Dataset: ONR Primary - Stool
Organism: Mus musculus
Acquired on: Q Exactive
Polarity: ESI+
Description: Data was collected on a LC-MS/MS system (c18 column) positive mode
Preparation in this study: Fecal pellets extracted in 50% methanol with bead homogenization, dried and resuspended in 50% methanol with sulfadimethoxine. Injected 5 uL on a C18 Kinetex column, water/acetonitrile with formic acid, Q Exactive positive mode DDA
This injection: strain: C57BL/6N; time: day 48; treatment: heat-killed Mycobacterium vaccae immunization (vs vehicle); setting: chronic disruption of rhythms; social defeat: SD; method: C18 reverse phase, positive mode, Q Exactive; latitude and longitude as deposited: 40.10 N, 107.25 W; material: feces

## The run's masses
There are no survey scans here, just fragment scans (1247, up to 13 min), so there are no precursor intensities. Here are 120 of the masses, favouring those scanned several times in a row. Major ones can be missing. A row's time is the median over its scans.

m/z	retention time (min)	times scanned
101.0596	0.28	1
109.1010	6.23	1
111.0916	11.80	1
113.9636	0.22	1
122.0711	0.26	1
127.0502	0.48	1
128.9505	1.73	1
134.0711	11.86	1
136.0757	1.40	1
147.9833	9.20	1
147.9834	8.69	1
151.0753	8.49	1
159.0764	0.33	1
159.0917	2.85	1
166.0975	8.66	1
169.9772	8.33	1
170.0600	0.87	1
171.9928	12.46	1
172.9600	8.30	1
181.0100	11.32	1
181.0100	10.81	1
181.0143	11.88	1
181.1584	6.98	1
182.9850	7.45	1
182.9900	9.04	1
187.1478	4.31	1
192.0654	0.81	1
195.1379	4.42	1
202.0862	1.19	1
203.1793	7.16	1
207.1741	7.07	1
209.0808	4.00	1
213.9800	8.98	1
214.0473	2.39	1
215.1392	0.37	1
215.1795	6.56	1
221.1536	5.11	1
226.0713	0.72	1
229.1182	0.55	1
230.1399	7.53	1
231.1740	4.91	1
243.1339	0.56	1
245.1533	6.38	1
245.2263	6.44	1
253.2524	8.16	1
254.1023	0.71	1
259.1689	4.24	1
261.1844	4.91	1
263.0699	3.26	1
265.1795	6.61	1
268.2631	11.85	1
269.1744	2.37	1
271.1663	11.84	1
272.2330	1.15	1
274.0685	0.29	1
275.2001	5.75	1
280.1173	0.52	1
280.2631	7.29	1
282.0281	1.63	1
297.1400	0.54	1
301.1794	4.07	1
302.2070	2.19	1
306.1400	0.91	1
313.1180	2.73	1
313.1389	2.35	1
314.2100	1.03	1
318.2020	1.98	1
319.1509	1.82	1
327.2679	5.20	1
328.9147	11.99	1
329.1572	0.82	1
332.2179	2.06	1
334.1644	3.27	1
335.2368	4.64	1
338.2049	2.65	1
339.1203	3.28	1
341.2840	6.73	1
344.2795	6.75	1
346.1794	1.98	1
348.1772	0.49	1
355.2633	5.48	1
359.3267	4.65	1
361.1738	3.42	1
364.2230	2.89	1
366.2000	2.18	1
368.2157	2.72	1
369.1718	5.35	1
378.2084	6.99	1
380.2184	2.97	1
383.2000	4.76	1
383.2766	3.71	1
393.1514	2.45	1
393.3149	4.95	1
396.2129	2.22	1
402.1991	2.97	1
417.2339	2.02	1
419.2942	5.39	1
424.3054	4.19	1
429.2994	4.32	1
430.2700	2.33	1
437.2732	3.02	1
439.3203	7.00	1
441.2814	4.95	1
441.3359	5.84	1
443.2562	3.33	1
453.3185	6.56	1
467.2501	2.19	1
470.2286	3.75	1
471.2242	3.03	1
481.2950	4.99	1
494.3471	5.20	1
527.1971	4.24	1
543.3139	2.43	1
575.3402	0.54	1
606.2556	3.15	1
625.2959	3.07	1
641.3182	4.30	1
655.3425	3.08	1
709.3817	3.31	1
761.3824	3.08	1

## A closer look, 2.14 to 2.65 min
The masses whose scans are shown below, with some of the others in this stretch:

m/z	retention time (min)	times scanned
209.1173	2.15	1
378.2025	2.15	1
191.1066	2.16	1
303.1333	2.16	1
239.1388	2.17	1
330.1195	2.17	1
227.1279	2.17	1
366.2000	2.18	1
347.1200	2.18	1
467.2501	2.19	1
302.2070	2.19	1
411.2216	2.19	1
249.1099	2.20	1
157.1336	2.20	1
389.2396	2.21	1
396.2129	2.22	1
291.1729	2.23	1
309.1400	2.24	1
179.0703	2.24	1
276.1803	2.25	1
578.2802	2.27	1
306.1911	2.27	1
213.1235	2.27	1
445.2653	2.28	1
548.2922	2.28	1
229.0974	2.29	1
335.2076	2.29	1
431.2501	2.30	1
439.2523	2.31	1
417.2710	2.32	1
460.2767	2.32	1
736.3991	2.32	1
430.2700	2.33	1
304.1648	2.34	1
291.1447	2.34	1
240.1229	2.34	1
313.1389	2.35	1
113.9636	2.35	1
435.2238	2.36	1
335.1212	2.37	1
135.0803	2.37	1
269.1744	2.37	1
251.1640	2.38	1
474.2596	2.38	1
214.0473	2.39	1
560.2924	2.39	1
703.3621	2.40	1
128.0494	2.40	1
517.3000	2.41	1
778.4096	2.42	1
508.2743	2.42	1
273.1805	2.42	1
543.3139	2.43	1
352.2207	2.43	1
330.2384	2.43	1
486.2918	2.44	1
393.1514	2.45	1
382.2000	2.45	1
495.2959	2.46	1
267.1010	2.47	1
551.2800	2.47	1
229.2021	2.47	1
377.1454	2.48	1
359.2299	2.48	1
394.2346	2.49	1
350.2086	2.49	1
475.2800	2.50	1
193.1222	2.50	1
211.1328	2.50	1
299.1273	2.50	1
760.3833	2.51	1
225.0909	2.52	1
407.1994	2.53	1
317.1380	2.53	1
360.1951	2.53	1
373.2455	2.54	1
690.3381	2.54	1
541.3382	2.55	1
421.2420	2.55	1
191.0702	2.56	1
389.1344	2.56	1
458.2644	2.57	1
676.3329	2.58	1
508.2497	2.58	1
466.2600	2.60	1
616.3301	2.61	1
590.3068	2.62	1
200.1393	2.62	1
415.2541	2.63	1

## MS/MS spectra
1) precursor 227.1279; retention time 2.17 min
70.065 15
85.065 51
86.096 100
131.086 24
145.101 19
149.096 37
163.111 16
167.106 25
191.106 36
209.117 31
Neutral losses: H2O to 209.117, 2 H2O to 191.106, C2H4O2 to 167.106, CH2O2 + H2O to 163.111. Low-mass fragments fit 149.096 C10H13O+, 86.096 C5H12N+, 85.065 C5H9O+, 70.065 C4H8N+. Often a marker: 86.096 (leucine or isoleucine immonium), 70.065 (proline immonium); isomers are possible. No formula scored well. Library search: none.

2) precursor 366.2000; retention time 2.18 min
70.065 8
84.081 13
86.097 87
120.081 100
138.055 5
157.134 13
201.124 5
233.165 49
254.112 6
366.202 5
[M+H]+ of C18H27N3O5; a weak lead is Phe-Leu-Ser, CC(C)CC(NC(=O)C(N)Cc1ccccc1)C(=O)NC(CO)C(=O)O or something close to it. (p = 0.53). Class: Polypeptides.
Assigned peaks:
  70.065 C4H8N+
  84.081 C5H10N+
  86.097 C5H12N+
  120.081 C8H10N+
  138.055 C7H8NO2+
  157.134 C8H17N2O+
  201.124 C9H17N2O3+ (loss of C9H11NO2)
  233.165 C14H21N2O+ (loss of C4H7NO4)
  366.202 precursor
Candidates for C18H27N3O5 [M+H]+, with the chance of each:
  0.17 Phe-Ile-Ser, CCC(C)C(NC(=O)C(N)Cc1ccccc1)C(=O)NC(CO)C(=O)O
  0.17 Phe-Leu-Ser, CC(C)CC(NC(=O)C(N)Cc1ccccc1)C(=O)NC(CO)C(=O)O
  0.03 Leu-Phe-Ser, CC(C)CC(N)C(=O)NC(Cc1ccccc1)C(=O)NC(CO)C(=O)O
  0.63 not listed

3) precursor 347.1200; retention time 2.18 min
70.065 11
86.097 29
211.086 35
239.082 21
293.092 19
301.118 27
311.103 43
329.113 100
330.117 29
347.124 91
Low-mass fragments fit 86.097 C5H12N+, 70.065 C4H8N+. Often a marker: 86.097 (leucine or isoleucine immonium); isomers are possible. No formula scored well. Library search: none.

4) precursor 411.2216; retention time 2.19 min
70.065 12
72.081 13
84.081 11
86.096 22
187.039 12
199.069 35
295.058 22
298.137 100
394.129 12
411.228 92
Low-mass fragments fit 86.096 C5H12N+, 84.081 C5H10N+, 72.081 C4H10N+, 70.065 C4H8N+. Often a marker: 86.096 (leucine or isoleucine immonium); isomers are possible. No formula scored well. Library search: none.

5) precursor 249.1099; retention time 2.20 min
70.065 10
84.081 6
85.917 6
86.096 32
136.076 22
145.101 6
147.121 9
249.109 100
Low-mass fragments fit 86.096 C5H12N+, 84.081 C5H10N+, 70.065 C4H8N+. Often a marker: 86.096 (leucine or isoleucine immonium), 84.081 (lysine or pipecolate immonium), 70.065 (proline immonium); isomers are possible. No formula scored well. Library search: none.

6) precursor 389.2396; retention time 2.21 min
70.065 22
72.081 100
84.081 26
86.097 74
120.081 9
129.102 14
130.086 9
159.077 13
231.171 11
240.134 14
Likely formula C17H32N4O6 ([M+H]+, ion C17H33N4O6+). (p = 0.85).
Assigned peaks:
  70.065 C4H8N+
  72.081 C4H10N+
  84.081 C5H10N+
  86.097 C5H12N+
  120.081 C8H10N+
  129.102 C6H13N2O+
  130.086 C6H12NO2+
  159.077 C6H11N2O3+
  231.171 C11H23N2O3+ (loss of C6H10N2O3)
  240.134 C11H18N3O3+ (loss of C6H15NO3)

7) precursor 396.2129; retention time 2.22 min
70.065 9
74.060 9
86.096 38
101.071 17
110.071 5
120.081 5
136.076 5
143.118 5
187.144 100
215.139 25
Likely formula C19H29N3O6 ([M+H]+, ion C19H30N3O6+). (p = 1.00). Class: Polypeptides.
Assigned peaks:
  70.065 C4H8N+
  74.060 C3H8NO+
  86.096 C5H12N+
  101.071 C4H9N2O+
  110.071 C5H8N3+
  120.081 C8H10N+
  136.076 C8H10NO+
  143.118 C7H15N2O+
  187.144 C9H19N2O2+
  215.139 C10H19N2O3+ (loss of C9H11NO3)
Candidates for C19H29N3O6 [M+H]+, with the chance of each:
  0.27 Thr-Leu-Tyr, CC(C)CC(NC(=O)C(N)C(C)O)C(=O)NC(Cc1ccc(O)cc1)C(=O)O
  0.11 Thr-Ile-Tyr, CCC(C)C(NC(=O)C(N)C(C)O)C(=O)NC(Cc1ccc(O)cc1)C(=O)O
  0.62 not listed

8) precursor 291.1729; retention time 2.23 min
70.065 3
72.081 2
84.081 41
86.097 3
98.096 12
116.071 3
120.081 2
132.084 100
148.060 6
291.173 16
Likely formula C13H26N2O3S ([M+H]+, ion C13H27N2O3S+). (p = 0.98).
Assigned peaks:
  84.081 C5H10N+
  98.096 C6H12N+ (loss of C7H15NO3S)
  132.084 C6H14NS+ (loss of C7H13NO3)
  291.173 precursor

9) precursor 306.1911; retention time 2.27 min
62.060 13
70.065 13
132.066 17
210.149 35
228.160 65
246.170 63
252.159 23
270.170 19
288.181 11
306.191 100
Likely formula C14H27NO6 ([M+H]+, ion C14H28NO6+). (p = 0.99).
Assigned peaks:
  62.060 C2H8NO+
  70.065 C4H8N+
  132.066 C5H10NO3+ (loss of C9H18O3)
  210.149 C12H20NO2+
  228.160 C12H22NO3+ (loss of C2H6O3)
  246.170 C12H24NO4+ (loss of C2H4O2)
  252.159 C14H22NO3+ (loss of 3 H2O)
  270.170 C14H24NO4+ (loss of 2 H2O)
  288.181 C14H26NO5+ (loss of H2O)
  306.191 precursor

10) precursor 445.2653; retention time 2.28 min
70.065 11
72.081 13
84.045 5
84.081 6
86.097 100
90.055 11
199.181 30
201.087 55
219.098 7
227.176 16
Likely formula C20H36N4O7 ([M+H]+, ion C20H37N4O7+). (p = 0.99).
Assigned peaks:
  70.065 C4H8N+
  72.081 C4H10N+
  84.045 C4H6NO+
  84.081 C5H10N+
  86.097 C5H12N+
  90.055 C3H8NO2+
  199.181 C11H23N2O+
  201.087 C8H13N2O4+
  219.098 C8H15N2O5+
  227.176 C12H23N2O2+

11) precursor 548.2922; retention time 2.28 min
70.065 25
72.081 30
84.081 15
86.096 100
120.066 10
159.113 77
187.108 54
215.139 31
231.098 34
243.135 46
Composition C23H42N5O10+; not identified further. (p = 0.99). Class: Carboxylic acids and derivatives.
Assigned peaks:
  70.065 C4H8N+
  72.081 C4H10N+
  84.081 C5H10N+
  86.096 C5H12N+
  120.066 C4H10NO3+
  159.113 C7H15N2O2+
  187.108 C8H15N2O3+
  215.139 C10H19N2O3+
  231.098 C9H15N2O5+

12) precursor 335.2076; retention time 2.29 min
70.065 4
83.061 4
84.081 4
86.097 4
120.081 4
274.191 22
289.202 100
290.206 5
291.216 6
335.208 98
C17H27N4O3+ fits the precursor's mass; [M+H]+ of C17H26N4O3. Structure not assigned.
Assigned peaks:
  70.065 C4H8N+
  120.081 C8H10N+
  274.191 C16H24N3O+ (loss of CH3NO2)
  289.202 C16H25N4O+ (loss of CH2O2)
  335.208 precursor

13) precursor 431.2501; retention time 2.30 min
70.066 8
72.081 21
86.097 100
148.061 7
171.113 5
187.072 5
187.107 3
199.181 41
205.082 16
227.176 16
Likely formula C19H34N4O7 ([M+H]+, ion C19H35N4O7+). (p = 0.97).
Assigned peaks:
  70.066 C4H8N+
  72.081 C4H10N+
  86.097 C5H12N+
  148.061 C5H10NO4+
  171.113 C8H15N2O2+
  199.181 C11H23N2O+
  205.082 C7H13N2O5+
  227.176 C12H23N2O2+

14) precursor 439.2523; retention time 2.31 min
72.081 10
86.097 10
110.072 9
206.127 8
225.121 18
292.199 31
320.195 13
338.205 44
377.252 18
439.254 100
Likely formula C19H36N4O6 ([M+Na]+, ion C19H36N4NaO6+). (p = 0.98).
Assigned peaks:
  72.081 C4H10N+
  86.097 C5H12N+
  110.072 C5H8N3+
  206.127 C9H17N3NaO+
  225.121 C9H18N2NaO3+
  292.199 C14H27N3NaO2+ (loss of C5H9NO4)
  320.195 C15H27N3NaO3+ (loss of C4H9NO3)
  338.205 C15H29N3NaO4+ (loss of C4H7NO2)
  377.252 C18H34N4NaO3+ (loss of CH2O3)
  439.254 precursor

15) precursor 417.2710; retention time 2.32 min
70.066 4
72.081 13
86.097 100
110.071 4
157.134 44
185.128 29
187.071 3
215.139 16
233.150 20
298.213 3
Elutes with scan 14, and the two masses fit one molecule, C19H36N4O6, as [M+Na]+ there and [M+H]+ here. That would make the ion C19H37N4O6+.
Assigned peaks:
  72.081 C4H10N+
  86.097 C5H12N+
  110.071 C5H8N3+
  157.134 C8H17N2O+
  185.128 C9H17N2O2+
  215.139 C10H19N2O3+
  233.150 C10H21N2O4+ (loss of C9H16N2O2)

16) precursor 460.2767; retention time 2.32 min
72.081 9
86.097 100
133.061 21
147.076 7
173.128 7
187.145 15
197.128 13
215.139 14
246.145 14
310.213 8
Likely formula C20H37N5O7 ([M+H]+, ion C20H38N5O7+). (p = 0.99).
Assigned peaks:
  72.081 C4H10N+
  86.097 C5H12N+
  133.061 C4H9N2O3+
  147.076 C5H11N2O3+
  173.128 C8H17N2O2+
  197.128 C10H17N2O2+
  215.139 C10H19N2O3+
  246.145 C10H20N3O4+
  310.213 C16H28N3O3+ (loss of C4H10N2O4)

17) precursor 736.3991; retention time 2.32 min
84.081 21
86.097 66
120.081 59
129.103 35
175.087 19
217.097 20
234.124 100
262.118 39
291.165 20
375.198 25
Likely formula C33H53N9O10 ([M+H]+, ion C33H54N9O10+). (p = 0.86). Class: Polypeptides.
Assigned peaks:
  84.081 C5H10N+
  86.097 C5H12N+
  120.081 C8H10N+
  129.103 C6H13N2O+
  175.087 C10H11N2O+
  217.097 C12H13N2O2+
  234.124 C12H16N3O2+
  262.118 C13H16N3O3+
Candidates for C33H53N9O10 [M+H]+, with the chance of each:
  0.16 CC(C)CC(NC(=O)C(Cc1ccccc1)NC(=O)C(N)CC(N)=O)C(=O)NC(C)C(=O)NCC(=O)NC(CO)C(=O)NC(CCCCN)C(=O)O (in silico)
  0.84 not listed

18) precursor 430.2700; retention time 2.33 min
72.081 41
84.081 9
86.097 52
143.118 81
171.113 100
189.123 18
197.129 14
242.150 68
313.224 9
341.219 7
Formula candidates: C24H36N3O4+, score 0.59. The first would be C24H35N3O4 as [M+H]+. Assuming C24H36N3O4+: assigned product ions: 242.150 C11H20N3O3+, 197.129 C10H17N2O2+, 189.123 C8H17N2O3+, 171.113 C8H15N2O2+, 143.118 C7H15N2O+, 86.097 C5H12N+, 84.081 C5H10N+, 72.081 C4H10N+. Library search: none.

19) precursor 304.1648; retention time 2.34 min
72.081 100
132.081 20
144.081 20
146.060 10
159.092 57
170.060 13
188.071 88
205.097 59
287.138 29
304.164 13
Formula C16H21N3O3, ion [M+H]+. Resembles Val-trp (c1ccc2[nH]cc(CC(NC(=O)C(N)C(C)C)C(=O)O)c2c1) but not peak for peak; possibly an isomer.
Assigned peaks:
  72.081 C4H10N+
  132.081 C9H10N+ (loss of C7H12N2O3)
  144.081 C10H10N+ (loss of C6H12N2O3)
  146.060 C9H8NO+ (loss of C7H14N2O2)
  159.092 C10H11N2+ (loss of C6H11NO3)
  170.060 C11H8NO+ (loss of C5H14N2O2)
  188.071 C11H10NO2+ (loss of C5H12N2O)
  205.097 C11H13N2O2+ (loss of C5H9NO)
  287.138 C16H19N2O3+ (loss of NH3)
  304.164 precursor

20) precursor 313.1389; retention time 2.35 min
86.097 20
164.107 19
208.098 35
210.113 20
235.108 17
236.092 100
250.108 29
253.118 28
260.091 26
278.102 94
Composition C14H21N2O6+; not identified further. (p = 0.99).
Assigned peaks:
  86.097 C5H12N+
  164.107 C10H14NO+ (loss of C4H7NO5)
  208.098 C11H14NO3+ (loss of C3H7NO3)
  210.113 C11H16NO3+ (loss of C3H5NO3)
  235.108 C12H15N2O3+ (loss of C2H6O3)
  236.092 C12H14NO4+ (loss of C2H7NO2)
  250.108 C13H16NO4+ (loss of CH5NO2)
  253.118 C12H17N2O4+ (loss of C2H4O2)
  260.091 C14H14NO4+ (loss of 2 H2O + NH3)
  278.102 C14H16NO5+ (loss of H2O + NH3)

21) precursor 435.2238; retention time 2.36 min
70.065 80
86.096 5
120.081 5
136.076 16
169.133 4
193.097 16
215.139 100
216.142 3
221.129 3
Likely formula C21H30N4O6 ([M+H]+, ion C21H31N4O6+). (p = 1.00). Class: Polypeptides.
Assigned peaks:
  70.065 C4H8N+
  86.096 C5H12N+
  120.081 C8H10N+
  136.076 C8H10NO+
  169.133 C9H17N2O+
  193.097 C10H13N2O2+
  215.139 C10H19N2O3+
Candidates for C21H30N4O6 [M+H]+, with the chance of each:
  0.21 CC(C)C(NC(=O)C1CCCN1C(=O)C(Cc1ccc(O)cc1)NC(=O)CN)C(=O)O (in silico)
  0.79 not listed

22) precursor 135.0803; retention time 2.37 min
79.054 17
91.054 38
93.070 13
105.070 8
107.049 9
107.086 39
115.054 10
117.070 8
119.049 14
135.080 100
Composition C9H11O+; not identified further. (p = 1.00).
Assigned peaks:
  79.054 C6H7+ (loss of C3H4O)
  91.054 C7H7+ (loss of C2H4O)
  93.070 C7H9+ (loss of C2H2O)
  105.070 C8H9+ (loss of CH2O)
  107.049 C7H7O+ (loss of C2H4)
  107.086 C8H11+ (loss of CO)
  117.070 C9H9+ (loss of H2O)
  119.049 C8H7O+ (loss of CH4)
  135.080 precursor

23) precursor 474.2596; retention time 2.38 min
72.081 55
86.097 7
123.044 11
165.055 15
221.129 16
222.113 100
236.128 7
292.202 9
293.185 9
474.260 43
[M+H]+ of C25H35N3O6, probably Di-dihydrocaffeoyl spermidine, O=C(CCc1ccc(O)c(O)c1)NCCCCNCCCNC(=O)CCc1ccc(O)c(O)c1. (p = 0.79). Class: Phenols.
Assigned peaks:
  72.081 C4H10N+
  86.097 C5H12N+
  123.044 C7H7O2+ (piece *Cc1ccc(O)c(O)c1)
  165.055 C9H9O3+ (piece *C(=O)CCc1ccc(O)c(O)c1)
  221.129 C12H17N2O2+
  222.113 C12H16NO3+ (piece *CCCNC(=O)CCc1ccc(O)c(O)c1)
  236.128 C13H18NO3+ (piece *CCCCNC(=O)CCc1ccc(O)c(O)c1)
  292.202 C16H26N3O2+ (loss of C9H10O4)
  293.185 C16H25N2O3+ (loss of C9H11NO3)
  474.260 precursor
Candidates for C25H35N3O6 [M+H]+, with the chance of each:
  0.79 Di-dihydrocaffeoyl spermidine, O=C(CCc1ccc(O)c(O)c1)NCCCCNCCCNC(=O)CCc1ccc(O)c(O)c1
  0.06 NCCCCN(CCCNC(=O)CCc1ccc(O)c(O)c1)C(=O)CCc1ccc(O)c(O)c1
  0.03 NCCCNCCCCN(C(=O)CCc1ccc(O)c(O)c1)C(=O)CCc1ccc(O)c(O)c1
  0.03 NCCCN(CCCCNC(=O)CCc1ccc(O)c(O)c1)C(=O)CCc1ccc(O)c(O)c1
  0.09 not listed

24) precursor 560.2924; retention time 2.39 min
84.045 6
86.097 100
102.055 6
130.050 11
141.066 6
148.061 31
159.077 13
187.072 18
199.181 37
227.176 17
Likely formula C24H41N5O10 ([M+H]+, ion C24H42N5O10+). (p = 0.99). Class: Polypeptides.
Assigned peaks:
  84.045 C4H6NO+
  86.097 C5H12N+
  102.055 C4H8NO2+
  130.050 C5H8NO3+
  141.066 C6H9N2O2+
  148.061 C5H10NO4+
  159.077 C6H11N2O3+
  187.072 C7H11N2O4+
  199.181 C11H23N2O+
  227.176 C12H23N2O2+

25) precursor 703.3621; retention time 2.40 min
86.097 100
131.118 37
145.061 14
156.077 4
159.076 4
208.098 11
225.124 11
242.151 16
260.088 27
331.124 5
Likely formula C29H50N8O12 ([M+H]+, ion C29H51N8O12+). (p = 0.89).
Assigned peaks:
  86.097 C5H12N+
  131.118 C6H15N2O+
  145.061 C5H9N2O3+
  156.077 C6H10N3O2+
  159.076 C6H11N2O3+
  208.098 C11H14NO3+
  225.124 C11H17N2O3+
  242.151 C11H20N3O3+
  260.088 C9H14N3O6+

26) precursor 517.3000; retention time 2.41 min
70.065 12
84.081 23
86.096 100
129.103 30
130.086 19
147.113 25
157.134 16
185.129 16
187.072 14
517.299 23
Ion formula probably C22H41N6O8+. (p = 0.75).
Assigned peaks:
  70.065 C4H8N+
  84.081 C5H10N+
  86.096 C5H12N+
  129.103 C6H13N2O+
  130.086 C6H12NO2+
  147.113 C6H15N2O2+
  157.134 C8H17N2O+
  185.129 C9H17N2O2+
  517.299 precursor

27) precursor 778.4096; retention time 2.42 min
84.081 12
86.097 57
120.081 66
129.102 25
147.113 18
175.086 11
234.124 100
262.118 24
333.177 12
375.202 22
Likely formula C35H55N9O11 ([M+H]+, ion C35H56N9O11+). (p = 0.74).
Assigned peaks:
  84.081 C5H10N+
  86.097 C5H12N+
  120.081 C8H10N+
  129.102 C6H13N2O+
  147.113 C6H15N2O2+
  175.086 C10H11N2O+
  234.124 C12H16N3O2+
  262.118 C13H16N3O3+
  333.177 C13H25N4O6+

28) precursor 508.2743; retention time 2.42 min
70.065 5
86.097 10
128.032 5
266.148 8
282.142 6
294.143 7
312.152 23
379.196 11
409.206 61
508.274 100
Likely formula C22H39N5O7 ([M+Na]+, ion C22H39N5NaO7+). (p = 0.97). Class: Polypeptides.
Assigned peaks:
  70.065 C4H8N+
  86.097 C5H12N+
  128.032 C3H7NNaO3+
  266.148 C11H21N3NaO3+
  282.142 C11H21N3NaO4+
  294.143 C12H21N3NaO4+
  379.196 C16H28N4NaO5+ (loss of C6H11NO2)
  409.206 C17H30N4NaO6+ (loss of C5H9NO)
  508.274 precursor
Candidates for C22H39N5O7 [M+Na]+, with the chance of each:
  0.05 CCC(C)C(N)C(=O)NC(C)C(=O)NC(CO)C(=O)N1CCCC1C(=O)NC(C(=O)O)C(C)C (in silico)
  0.05 CC(C)CC(N)C(=O)NC(C)C(=O)NC(CO)C(=O)N1CCCC1C(=O)NC(C(=O)O)C(C)C (in silico)
  0.90 not listed

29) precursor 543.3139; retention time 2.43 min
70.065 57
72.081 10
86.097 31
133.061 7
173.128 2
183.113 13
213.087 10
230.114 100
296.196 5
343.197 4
Likely formula C24H42N6O8 ([M+H]+, ion C24H43N6O8+). (p = 0.94).
Assigned peaks:
  70.065 C4H8N+
  72.081 C4H10N+
  86.097 C5H12N+
  133.061 C4H9N2O3+
  183.113 C9H15N2O2+
  213.087 C9H13N2O4+
  230.114 C9H16N3O4+
  296.196 C15H26N3O3+
  343.197 C15H27N4O5+

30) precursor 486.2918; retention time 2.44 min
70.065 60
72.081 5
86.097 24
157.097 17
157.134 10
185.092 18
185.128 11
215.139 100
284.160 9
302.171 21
Elutes with scan 28, and together they fit one molecule, C22H39N5O7, as [M+Na]+ there and [M+H]+ here. That would make the ion C22H40N5O7+.
Assigned peaks:
  70.065 C4H8N+
  72.081 C4H10N+
  86.097 C5H12N+
  157.097 C7H13N2O2+
  157.134 C8H17N2O+
  185.092 C8H13N2O3+
  185.128 C9H17N2O2+
  215.139 C10H19N2O3+
  284.160 C13H22N3O4+
  302.171 C13H24N3O5+ (loss of C9H16N2O2)
Candidates for C22H39N5O7 [M+H]+, with the chance of each:
  0.06 CC(C)CC(NC(=O)C(C)N)C(=O)NC(CO)C(=O)N1CCCC1C(=O)NC(C(=O)O)C(C)C (in silico)
  0.06 CC(C)CC(N)C(=O)NC(C)C(=O)NC(CO)C(=O)N1CCCC1C(=O)NC(C(=O)O)C(C)C (in silico)
  0.88 not listed

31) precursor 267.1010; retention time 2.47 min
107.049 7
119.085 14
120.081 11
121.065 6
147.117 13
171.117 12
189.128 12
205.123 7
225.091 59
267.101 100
Neutral losses: C2H2O to 225.091. Formula candidates: C17H15O3+, score 0.62. Assuming C17H15O3+: assigned product ions: 225.091 C15H13O2+, 121.065 C8H9O+, 119.085 C9H11+, 107.049 C7H7O+. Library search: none.

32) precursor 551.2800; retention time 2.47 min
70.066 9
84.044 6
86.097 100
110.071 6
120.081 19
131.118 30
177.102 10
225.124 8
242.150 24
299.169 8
Likely formula C25H38N6O8 ([M+H]+, ion C25H39N6O8+). (p = 0.97). Class: Polypeptides.
Assigned peaks:
  70.066 C4H8N+
  84.044 C4H6NO+
  86.097 C5H12N+
  110.071 C5H8N3+
  120.081 C8H10N+
  131.118 C6H15N2O+
  177.102 C10H13N2O+
  225.124 C11H17N2O3+
  242.150 C11H20N3O3+
  299.169 C12H27O8+
Candidates for C25H38N6O8 [M+H]+, with the chance of each:
  0.21 CC(C)CC(N)C(=O)NC(CCC(N)=O)C(=O)NCC(=O)NC(Cc1ccccc1)C(=O)NC(CO)C(=O)O (in silico)
  0.79 not listed

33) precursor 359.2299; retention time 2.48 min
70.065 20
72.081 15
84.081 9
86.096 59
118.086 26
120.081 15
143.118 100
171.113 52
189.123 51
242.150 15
Likely formula C16H30N4O5 ([M+H]+, ion C16H31N4O5+). (p = 0.97).
Assigned peaks:
  70.065 C4H8N+
  72.081 C4H10N+
  84.081 C5H10N+
  86.096 C5H12N+
  118.086 C5H12NO2+
  120.081 C8H10N+
  143.118 C7H15N2O+
  171.113 C8H15N2O2+ (loss of C8H16N2O3)
  189.123 C8H17N2O3+ (loss of C8H14N2O2)
  242.150 C11H20N3O3+ (loss of C5H11NO2)

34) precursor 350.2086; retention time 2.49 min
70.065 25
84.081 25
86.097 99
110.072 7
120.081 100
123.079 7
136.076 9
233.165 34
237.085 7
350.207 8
[M+H]+ of C18H27N3O4; a weak lead is Phe-Ile-Ala, CCC(C)C(NC(=O)C(N)Cc1ccccc1)C(=O)NC(C)C(=O)O or something close to it. (p = 0.51).
Assigned peaks:
  70.065 C4H8N+
  84.081 C5H10N+
  86.097 C5H12N+
  110.072 C5H8N3+
  120.081 C8H10N+
  136.076 C8H10NO+
  233.165 C14H21N2O+ (loss of C4H7NO3)
  350.207 precursor
Candidates for C18H27N3O4 [M+H]+, with the chance of each:
  0.06 Phe-Ile-Ala, CCC(C)C(NC(=O)C(N)Cc1ccccc1)C(=O)NC(C)C(=O)O
  0.06 Leu-Phe-Ala, CC(C)CC(N)C(=O)NC(Cc1ccccc1)C(=O)NC(C)C(=O)O
  0.04 Ile-Phe-Ala, CCC(C)C(N)C(=O)NC(Cc1ccccc1)C(=O)NC(C)C(=O)O
  0.03 Phe-Ala-Ile, CCC(C)C(NC(=O)C(C)NC(=O)C(N)Cc1ccccc1)C(=O)O
  0.81 not listed

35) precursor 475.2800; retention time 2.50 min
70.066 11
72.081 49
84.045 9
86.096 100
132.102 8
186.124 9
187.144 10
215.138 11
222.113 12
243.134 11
Low-mass fragments fit 132.102 C6H14NO2+, 86.096 C5H12N+, 84.045 C4H6NO+, 72.081 C4H10N+, 70.066 C4H8N+. Often a marker: 86.096 (leucine or isoleucine immonium); isomers are possible. No formula scored well. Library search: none.

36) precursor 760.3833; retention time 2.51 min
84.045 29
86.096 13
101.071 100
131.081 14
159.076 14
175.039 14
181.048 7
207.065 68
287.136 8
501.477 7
Low-mass fragments fit 159.076 C6H11N2O3+, 131.081 C5H11N2O2+, 101.071 C4H9N2O+, 86.096 C5H12N+, 84.045 C4H6NO+. Often a marker: 84.045 (glutamate or glutamine fragment); isomers are possible. No formula scored well. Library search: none.

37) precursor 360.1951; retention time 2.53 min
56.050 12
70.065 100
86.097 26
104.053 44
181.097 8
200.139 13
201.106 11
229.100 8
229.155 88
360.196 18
Likely formula C16H29N3O4S ([M+H]+, ion C16H30N3O4S+). (p = 0.89).
Assigned peaks:
  56.050 C3H6N+
  70.065 C4H8N+
  86.097 C5H12N+
  104.053 C4H10NS+
  181.097 C9H13N2O2+ (loss of C7H17NO2S)
  200.139 C9H18N3O2+ (loss of C7H12O2S)
  201.106 C9H17N2OS+ (loss of C7H13NO3)
  229.100 C10H17N2O2S+ (loss of C6H13NO2)
  229.155 C11H21N2O3+ (loss of C5H9NOS)
  360.196 precursor
Candidates for C16H29N3O4S [M+H]+, with the chance of each:
  0.20 Met-Pro-Leu, CSCCC(N)C(=O)N1CCCC1C(=O)NC(CC(C)C)C(=O)O
  0.17 Met-Pro-Ile, CCC(C)C(NC(=O)C1CCCN1C(=O)C(N)CCSC)C(=O)O
  0.63 not listed

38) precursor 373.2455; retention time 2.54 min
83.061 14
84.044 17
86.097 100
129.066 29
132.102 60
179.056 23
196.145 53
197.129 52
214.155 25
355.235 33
Likely formula C17H32N4O5 ([M+H]+, ion C17H33N4O5+). (p = 0.98).
Assigned peaks:
  83.061 C4H7N2+
  84.044 C4H6NO+
  86.097 C5H12N+
  129.066 C5H9N2O2+
  132.102 C6H14NO2+
  179.056 C7H7N4O2+
  196.145 C10H18N3O+ (loss of C7H15NO4)
  197.129 C10H17N2O2+ (loss of C7H16N2O3)
  214.155 C10H20N3O2+ (loss of C7H13NO3)
  355.235 C17H31N4O4+ (loss of H2O)
Candidates for C17H32N4O5 [M+H]+, with the chance of each:
  0.08 Gln-Ile-Leu, CCC(C)C(NC(=O)C(N)CCC(N)=O)C(=O)NC(CC(C)C)C(=O)O
  0.05 Gln-Leu-Ile, CCC(C)C(NC(=O)C(CC(C)C)NC(=O)C(N)CCC(N)=O)C(=O)O
  0.05 Gln-Leu-Leu, CC(C)CC(NC(=O)C(CC(C)C)NC(=O)C(N)CCC(N)=O)C(=O)O
  0.82 not listed

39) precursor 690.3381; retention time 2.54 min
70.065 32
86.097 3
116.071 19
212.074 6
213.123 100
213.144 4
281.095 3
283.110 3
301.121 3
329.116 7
Composition C30H52N5O11S+; not identified further. (p = 0.91).
Assigned peaks:
  70.065 C4H8N+
  116.071 C5H10NO2+
  212.074 C10H14NO2S+
  213.123 C10H17N2O3+

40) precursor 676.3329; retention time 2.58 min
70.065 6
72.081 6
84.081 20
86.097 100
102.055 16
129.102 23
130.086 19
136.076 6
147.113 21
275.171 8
Ion formula probably C28H50N7O10S+. (p = 0.69).
Assigned peaks:
  70.065 C4H8N+
  72.081 C4H10N+
  84.081 C5H10N+
  86.097 C5H12N+
  102.055 C4H8NO2+
  129.102 C6H13N2O+
  130.086 C6H12NO2+
  136.076 C8H10NO+
  147.113 C6H15N2O2+
  275.171 C11H23N4O4+
Candidates for C28H49N7O10S [M+H]+, with the chance of each:
  0.12 CSCCC(NC=O)C(=O)NC(CC(C)C)C(=O)NC(CCC(=O)O)C(=O)NCC(=O)NC(C)C(=O)NC(CCCCN)C(=O)O (in silico)
  0.88 not listed

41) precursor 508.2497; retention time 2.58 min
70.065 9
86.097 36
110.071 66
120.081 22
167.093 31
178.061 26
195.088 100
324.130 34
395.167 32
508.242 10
Low-mass fragments fit 167.093 C7H11N4O+, 120.081 C8H10N+, 110.071 C5H8N3+, 86.097 C5H12N+, 70.065 C4H8N+. Often a marker: 120.081 (phenylalanine immonium), 110.071 (histidine immonium), 86.097 (leucine or isoleucine immonium); isomers are possible. No formula scored well. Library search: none.

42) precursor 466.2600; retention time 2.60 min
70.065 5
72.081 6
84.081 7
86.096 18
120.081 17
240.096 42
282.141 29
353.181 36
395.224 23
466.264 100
Low-mass fragments fit 120.081 C8H10N+, 86.096 C5H12N+, 84.081 C5H10N+, 72.081 C4H10N+, 70.065 C4H8N+. Often a marker: 120.081 (phenylalanine immonium), 86.096 (leucine or isoleucine immonium), 84.081 (lysine or pipecolate immonium); isomers are possible. No formula scored well. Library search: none.

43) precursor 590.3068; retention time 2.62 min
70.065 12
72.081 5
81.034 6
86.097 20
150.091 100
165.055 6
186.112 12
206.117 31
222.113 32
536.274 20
Low-mass fragments fit 150.091 C9H12NO+, 86.097 C5H12N+, 81.034 C5H5O+, 70.065 C4H8N+. Often a marker: 86.097 (leucine or isoleucine immonium); isomers are possible. Formula candidates: C30H44N3O9+, score 0.41. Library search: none.

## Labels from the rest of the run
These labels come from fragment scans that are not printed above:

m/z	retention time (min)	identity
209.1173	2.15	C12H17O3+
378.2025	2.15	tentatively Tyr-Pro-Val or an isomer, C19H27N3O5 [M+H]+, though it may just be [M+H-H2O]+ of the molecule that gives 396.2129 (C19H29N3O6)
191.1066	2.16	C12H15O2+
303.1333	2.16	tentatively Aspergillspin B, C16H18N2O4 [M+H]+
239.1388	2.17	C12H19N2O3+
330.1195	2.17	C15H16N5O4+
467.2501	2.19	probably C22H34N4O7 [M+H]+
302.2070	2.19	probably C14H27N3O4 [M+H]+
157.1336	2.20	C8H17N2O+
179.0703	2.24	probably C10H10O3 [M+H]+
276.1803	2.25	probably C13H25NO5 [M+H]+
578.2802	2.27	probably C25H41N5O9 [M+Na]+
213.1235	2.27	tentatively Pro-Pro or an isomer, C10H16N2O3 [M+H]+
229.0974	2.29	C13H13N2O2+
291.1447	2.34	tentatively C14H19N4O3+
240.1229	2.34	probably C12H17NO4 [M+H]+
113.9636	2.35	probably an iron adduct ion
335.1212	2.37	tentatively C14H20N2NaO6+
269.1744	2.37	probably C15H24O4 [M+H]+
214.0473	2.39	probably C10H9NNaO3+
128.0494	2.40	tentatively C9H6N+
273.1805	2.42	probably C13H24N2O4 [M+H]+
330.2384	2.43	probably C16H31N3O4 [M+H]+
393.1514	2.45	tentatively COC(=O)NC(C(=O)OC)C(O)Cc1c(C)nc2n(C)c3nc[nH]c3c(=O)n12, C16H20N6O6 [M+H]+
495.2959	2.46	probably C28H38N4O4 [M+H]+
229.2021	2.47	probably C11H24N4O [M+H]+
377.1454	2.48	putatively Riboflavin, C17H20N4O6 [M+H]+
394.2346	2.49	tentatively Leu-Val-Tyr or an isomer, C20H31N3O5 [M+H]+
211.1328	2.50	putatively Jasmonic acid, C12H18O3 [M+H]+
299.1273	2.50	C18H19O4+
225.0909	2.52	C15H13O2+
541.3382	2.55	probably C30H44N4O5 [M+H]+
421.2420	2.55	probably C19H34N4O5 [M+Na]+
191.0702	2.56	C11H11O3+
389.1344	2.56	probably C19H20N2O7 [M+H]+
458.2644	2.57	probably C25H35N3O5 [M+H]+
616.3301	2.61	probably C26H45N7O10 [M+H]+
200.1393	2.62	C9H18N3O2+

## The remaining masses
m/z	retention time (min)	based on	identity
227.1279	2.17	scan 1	not assigned
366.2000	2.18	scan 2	tentatively Phe-Leu-Ser or an isomer, C18H27N3O5 [M+H]+
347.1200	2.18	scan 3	not assigned
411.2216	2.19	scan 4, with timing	probably [M+Na]+ of the molecule that gives 389.2396 (C17H32N4O6)
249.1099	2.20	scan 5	not assigned
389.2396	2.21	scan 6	probably C17H32N4O6 [M+H]+
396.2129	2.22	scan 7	probably C19H29N3O6 [M+H]+
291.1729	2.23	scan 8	probably C13H26N2O3S [M+H]+
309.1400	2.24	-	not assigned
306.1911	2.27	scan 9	probably C14H27NO6 [M+H]+
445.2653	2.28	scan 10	probably C20H36N4O7 [M+H]+
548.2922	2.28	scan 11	C23H42N5O10+
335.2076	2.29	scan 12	probably C17H26N4O3 [M+H]+
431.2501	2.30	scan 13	probably C19H34N4O7 [M+H]+
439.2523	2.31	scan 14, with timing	probably [M+Na]+ of the molecule that gives 417.2710 (C19H36N4O6)
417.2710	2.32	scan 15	probably C19H36N4O6 [M+H]+
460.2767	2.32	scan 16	probably C20H37N5O7 [M+H]+
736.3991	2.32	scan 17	probably C33H53N9O10 [M+H]+
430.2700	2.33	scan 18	not assigned
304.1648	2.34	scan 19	tentatively Val-trp or an isomer, C16H21N3O3 [M+H]+
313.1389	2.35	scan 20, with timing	C14H21N2O6+, though it may just be [M+2Na-H]+ of the molecule that gives 269.1744 (C15H24O4)
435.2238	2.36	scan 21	probably C21H30N4O6 [M+H]+
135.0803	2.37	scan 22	C9H11O+
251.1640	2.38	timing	probably [M+H-H2O]+ of the molecule that gives 269.1744 (C15H24O4)
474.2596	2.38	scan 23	likely Di-dihydrocaffeoyl spermidine, C25H35N3O6 [M+H]+
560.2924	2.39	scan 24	probably C24H41N5O10 [M+H]+
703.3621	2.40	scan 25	probably C29H50N8O12 [M+H]+
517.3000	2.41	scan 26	tentatively C22H41N6O8+
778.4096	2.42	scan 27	probably C35H55N9O11 [M+H]+
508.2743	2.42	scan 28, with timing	probably [M+Na]+ of the molecule that gives 486.2918 (C22H39N5O7)
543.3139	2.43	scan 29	probably C24H42N6O8 [M+H]+
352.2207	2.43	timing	probably [M+Na]+ of the molecule that gives 330.2384 (C16H31N3O4)
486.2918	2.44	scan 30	probably C22H39N5O7 [M+H]+
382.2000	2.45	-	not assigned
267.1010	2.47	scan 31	not assigned
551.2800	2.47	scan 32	probably C25H38N6O8 [M+H]+
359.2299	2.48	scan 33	probably C16H30N4O5 [M+H]+
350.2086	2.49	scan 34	tentatively Phe-Ile-Ala or an isomer, C18H27N3O4 [M+H]+
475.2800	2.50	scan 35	not assigned
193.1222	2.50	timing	probably [M+H-H2O]+ of the molecule that gives 211.1328 (putatively Jasmonic acid)
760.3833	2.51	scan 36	not assigned
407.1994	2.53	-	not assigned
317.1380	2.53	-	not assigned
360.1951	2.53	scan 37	probably C16H29N3O4S [M+H]+
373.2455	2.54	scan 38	probably C17H32N4O5 [M+H]+
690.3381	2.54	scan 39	C30H52N5O11S+
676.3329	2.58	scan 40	tentatively C28H50N7O10S+
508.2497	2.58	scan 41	not assigned
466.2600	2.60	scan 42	not assigned
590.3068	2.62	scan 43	not assigned
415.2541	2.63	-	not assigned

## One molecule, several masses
- At 2.21 min, 2 masses probably come from one molecule, C17H32N4O6: 389.2396 [M+H]+ and 411.2216 [M+Na]+.
- At 2.32 min, 2 masses probably come from one molecule, C19H36N4O6: 417.2710 [M+H]+ and 439.2523 [M+Na]+.
- At 2.37 min, 2 masses probably come from one molecule, C15H24O4: 269.1744 [M+H]+ and 251.1640 [M+H-H2O]+.
- At 2.43 min, 2 masses probably come from one molecule, C16H31N3O4: 330.2384 [M+H]+ and 352.2207 [M+Na]+.
- At 2.44 min, 2 masses probably come from one molecule, C22H39N5O7: 486.2918 [M+H]+ and 508.2743 [M+Na]+.
- At 2.50 min, 2 masses probably come from one molecule, putatively Jasmonic acid (C12H18O3): 211.1328 [M+H]+ and 193.1222 [M+H-H2O]+.